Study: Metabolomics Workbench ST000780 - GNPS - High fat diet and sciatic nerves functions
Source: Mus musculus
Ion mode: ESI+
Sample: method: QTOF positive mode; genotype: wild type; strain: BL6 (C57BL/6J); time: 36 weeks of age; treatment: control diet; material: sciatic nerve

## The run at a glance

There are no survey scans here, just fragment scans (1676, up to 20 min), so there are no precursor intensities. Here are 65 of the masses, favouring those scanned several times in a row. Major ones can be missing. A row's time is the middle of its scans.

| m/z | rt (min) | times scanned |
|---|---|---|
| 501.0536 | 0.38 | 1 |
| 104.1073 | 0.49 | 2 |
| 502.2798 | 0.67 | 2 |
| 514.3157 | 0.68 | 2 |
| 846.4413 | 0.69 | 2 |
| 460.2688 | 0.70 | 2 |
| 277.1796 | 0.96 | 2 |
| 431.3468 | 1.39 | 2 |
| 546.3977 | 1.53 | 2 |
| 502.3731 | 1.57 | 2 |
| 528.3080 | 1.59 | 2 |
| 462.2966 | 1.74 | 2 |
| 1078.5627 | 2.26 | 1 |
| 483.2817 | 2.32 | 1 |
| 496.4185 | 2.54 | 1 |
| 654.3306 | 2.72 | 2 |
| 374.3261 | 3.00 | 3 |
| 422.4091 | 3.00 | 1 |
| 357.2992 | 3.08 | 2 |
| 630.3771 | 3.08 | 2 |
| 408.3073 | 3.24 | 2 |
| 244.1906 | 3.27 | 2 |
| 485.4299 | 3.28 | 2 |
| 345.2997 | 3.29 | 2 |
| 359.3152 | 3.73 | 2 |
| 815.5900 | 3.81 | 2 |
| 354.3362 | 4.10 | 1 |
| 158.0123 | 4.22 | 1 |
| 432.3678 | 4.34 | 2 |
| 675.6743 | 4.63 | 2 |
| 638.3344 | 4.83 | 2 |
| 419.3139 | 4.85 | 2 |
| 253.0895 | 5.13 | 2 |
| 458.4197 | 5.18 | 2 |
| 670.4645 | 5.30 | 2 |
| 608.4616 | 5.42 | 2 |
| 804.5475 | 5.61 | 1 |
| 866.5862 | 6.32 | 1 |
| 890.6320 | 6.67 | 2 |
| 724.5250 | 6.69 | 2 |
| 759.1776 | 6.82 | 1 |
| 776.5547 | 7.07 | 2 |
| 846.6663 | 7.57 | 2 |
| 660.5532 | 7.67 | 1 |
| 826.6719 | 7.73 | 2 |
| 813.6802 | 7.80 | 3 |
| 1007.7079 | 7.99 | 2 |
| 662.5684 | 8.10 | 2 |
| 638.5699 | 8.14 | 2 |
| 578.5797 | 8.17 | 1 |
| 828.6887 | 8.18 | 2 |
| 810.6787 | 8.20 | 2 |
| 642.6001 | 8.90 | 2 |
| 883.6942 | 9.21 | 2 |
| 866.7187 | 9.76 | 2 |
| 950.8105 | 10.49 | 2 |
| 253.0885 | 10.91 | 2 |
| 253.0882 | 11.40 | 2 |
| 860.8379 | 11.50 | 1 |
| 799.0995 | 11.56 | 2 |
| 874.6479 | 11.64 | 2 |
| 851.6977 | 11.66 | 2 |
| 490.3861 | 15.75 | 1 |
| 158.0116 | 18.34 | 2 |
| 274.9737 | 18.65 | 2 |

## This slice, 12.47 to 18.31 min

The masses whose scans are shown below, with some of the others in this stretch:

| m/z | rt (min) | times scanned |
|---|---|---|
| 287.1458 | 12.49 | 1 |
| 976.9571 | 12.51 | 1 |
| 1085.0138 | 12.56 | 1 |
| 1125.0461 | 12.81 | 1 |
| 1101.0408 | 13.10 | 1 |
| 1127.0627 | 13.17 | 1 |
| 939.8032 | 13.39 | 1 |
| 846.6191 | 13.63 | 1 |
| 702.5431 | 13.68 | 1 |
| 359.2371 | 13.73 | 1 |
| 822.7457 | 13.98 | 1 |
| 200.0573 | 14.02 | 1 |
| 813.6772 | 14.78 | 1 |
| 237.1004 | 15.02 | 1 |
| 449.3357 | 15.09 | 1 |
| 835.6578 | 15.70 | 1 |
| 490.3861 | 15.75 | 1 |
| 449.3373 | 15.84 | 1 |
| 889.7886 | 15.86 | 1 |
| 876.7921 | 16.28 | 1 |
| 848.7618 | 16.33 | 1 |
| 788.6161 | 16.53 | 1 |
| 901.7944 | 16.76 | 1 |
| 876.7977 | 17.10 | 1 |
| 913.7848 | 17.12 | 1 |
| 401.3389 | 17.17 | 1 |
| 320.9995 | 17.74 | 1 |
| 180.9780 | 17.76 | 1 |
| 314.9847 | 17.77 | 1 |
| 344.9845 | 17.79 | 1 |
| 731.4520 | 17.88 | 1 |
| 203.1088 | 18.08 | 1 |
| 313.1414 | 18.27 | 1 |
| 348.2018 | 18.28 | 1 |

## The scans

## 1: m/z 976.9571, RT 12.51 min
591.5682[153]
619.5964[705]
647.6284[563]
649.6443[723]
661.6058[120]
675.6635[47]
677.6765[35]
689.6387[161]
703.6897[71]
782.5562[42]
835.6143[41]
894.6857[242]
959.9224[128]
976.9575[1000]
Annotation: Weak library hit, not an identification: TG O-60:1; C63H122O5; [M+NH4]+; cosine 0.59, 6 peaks.

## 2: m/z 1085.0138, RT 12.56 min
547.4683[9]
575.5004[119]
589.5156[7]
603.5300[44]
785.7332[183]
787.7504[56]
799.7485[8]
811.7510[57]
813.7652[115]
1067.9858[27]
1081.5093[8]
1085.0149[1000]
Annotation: Ion formula probably C70H134NO6+.
Annotated peaks:
m/z 785.7332 C52H97O4+
m/z 787.7504 C52H99O4+
m/z 799.7485 C53H99O4+
m/z 811.7510 C54H99O4+
m/z 813.7652 C54H101O4+
m/z 1085.0149 precursor

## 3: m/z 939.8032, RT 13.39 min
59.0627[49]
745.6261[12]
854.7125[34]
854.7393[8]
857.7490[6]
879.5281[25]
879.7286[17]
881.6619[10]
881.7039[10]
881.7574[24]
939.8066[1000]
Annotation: Ion formula probably C59H107N2O6+. This ion alone may not settle the call.
Annotated peaks:
m/z 854.7393 C58H96NO3+
m/z 857.7490 C57H97N2O3+
m/z 881.7574 C57H101O6+ loss of C2H6N2
m/z 939.8066 precursor

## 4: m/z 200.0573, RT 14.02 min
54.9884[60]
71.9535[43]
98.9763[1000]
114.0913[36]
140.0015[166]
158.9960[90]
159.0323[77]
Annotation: Probably not a sample metabolite as such: calcium adduct ion, CaC7H14NO3+.

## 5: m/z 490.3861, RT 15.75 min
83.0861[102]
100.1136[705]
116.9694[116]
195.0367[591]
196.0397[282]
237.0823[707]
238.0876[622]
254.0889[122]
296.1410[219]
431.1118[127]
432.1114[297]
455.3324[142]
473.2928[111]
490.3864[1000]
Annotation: Small ions: 100.1136 C6H14N+, 83.0861 C6H11+.

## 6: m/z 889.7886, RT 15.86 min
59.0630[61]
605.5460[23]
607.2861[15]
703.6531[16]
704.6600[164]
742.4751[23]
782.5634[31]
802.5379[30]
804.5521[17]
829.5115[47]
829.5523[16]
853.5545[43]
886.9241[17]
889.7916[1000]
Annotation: Ion formula probably C55H105N2O6+. This ion alone may not settle the call.

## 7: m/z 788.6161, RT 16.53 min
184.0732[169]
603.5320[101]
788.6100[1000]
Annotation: Likely the lipid PC 36:1 (C44H86NO8P, [M+H]+). A better scan would help confirm this.
Annotated peaks:
m/z 184.0732 C5H15NO4P+
m/z 603.5320 C39H71O4+
m/z 788.6100 precursor

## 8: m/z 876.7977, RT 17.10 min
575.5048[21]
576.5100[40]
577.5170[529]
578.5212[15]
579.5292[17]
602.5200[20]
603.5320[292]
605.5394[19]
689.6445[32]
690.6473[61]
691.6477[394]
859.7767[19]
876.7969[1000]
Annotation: Ion formula probably C55H106NO6+. This spectrum alone may not be enough to confirm it.
Annotated peaks:
m/z 577.5170 C37H69O4+
m/z 603.5320 C39H71O4+
m/z 689.6445 C45H85O4+ loss of C10H21NO2
m/z 876.7969 precursor

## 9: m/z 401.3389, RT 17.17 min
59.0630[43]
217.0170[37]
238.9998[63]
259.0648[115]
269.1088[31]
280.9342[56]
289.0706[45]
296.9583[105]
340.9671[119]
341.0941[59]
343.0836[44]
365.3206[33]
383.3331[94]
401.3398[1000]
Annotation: Ion formula probably C27H45O2+.

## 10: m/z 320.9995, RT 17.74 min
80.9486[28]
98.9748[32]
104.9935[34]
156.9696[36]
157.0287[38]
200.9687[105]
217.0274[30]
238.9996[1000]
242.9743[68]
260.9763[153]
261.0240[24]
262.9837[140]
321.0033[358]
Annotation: Unassigned.

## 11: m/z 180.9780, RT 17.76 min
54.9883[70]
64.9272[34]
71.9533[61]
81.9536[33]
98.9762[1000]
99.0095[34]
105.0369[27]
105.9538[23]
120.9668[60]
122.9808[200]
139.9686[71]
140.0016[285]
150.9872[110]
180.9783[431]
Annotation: Reads as inorganic or metal-containing ion.

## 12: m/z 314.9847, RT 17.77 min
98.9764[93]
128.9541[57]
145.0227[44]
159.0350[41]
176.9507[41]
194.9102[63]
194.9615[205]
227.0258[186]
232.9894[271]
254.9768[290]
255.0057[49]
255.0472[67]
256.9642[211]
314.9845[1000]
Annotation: Reads as inorganic or metal-containing ion.

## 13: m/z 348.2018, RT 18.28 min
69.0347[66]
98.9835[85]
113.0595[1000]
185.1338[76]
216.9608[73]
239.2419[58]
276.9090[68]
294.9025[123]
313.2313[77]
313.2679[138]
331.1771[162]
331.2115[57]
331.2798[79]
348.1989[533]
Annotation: Tentatively Tetraethylene glycol dimethacrylate, C=C(C)C(=O)OCCOCCOCCOCCOC(=O)C(=C)C (C16H26O7, [M+NH4]+).
Annotated peaks:
m/z 69.0347 C4H5O+
m/z 113.0595 C6H9O2+
m/z 185.1338 C14H17+
m/z 331.1771 C16H27O7+ loss of NH3
m/z 348.1989 precursor
Ranked candidates for C16H26O7 [M+NH4]+:
Tetraethylene glycol dimethacrylate, C=C(C)C(=O)OCCOCCOCCOCCOC(=O)C(=C)C (0.70)
other (0.30)

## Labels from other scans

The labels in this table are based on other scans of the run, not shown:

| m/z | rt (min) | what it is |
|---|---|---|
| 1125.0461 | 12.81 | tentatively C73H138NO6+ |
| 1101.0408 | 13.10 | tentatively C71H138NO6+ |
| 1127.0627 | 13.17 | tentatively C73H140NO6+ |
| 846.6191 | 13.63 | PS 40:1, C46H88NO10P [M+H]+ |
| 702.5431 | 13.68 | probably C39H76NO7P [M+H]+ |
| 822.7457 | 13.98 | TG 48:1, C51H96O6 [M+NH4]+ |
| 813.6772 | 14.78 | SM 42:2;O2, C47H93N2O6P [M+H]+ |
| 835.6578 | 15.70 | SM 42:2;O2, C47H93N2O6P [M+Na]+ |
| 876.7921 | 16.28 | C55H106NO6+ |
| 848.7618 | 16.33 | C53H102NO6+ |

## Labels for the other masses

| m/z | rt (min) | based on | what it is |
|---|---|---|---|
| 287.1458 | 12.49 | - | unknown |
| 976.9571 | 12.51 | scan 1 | unknown |
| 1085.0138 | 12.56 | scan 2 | tentatively C70H134NO6+ |
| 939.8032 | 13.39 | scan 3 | tentatively C59H107N2O6+ |
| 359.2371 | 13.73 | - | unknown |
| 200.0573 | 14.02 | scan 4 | probably a calcium adduct ion |
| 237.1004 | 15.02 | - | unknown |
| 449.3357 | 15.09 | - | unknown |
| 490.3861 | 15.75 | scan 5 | unknown |
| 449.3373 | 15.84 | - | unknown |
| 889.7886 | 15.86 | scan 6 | tentatively C55H105N2O6+ |
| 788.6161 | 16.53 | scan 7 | likely PC 36:1, C44H86NO8P [M+H]+ |
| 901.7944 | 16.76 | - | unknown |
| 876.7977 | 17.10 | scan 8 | tentatively C55H106NO6+ |
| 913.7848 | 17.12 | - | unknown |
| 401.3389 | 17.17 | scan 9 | tentatively C27H45O2+ |
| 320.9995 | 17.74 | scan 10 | unknown |
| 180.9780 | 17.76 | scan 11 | probably an inorganic or metal-containing ion |
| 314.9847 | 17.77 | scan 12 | probably an inorganic or metal-containing ion |
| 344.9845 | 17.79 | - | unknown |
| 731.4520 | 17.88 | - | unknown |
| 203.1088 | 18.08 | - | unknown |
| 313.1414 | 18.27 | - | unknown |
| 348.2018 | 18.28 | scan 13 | tentatively Tetraethylene glycol dimethacrylate, C16H26O7 [M+NH4]+, usually a lab contaminant |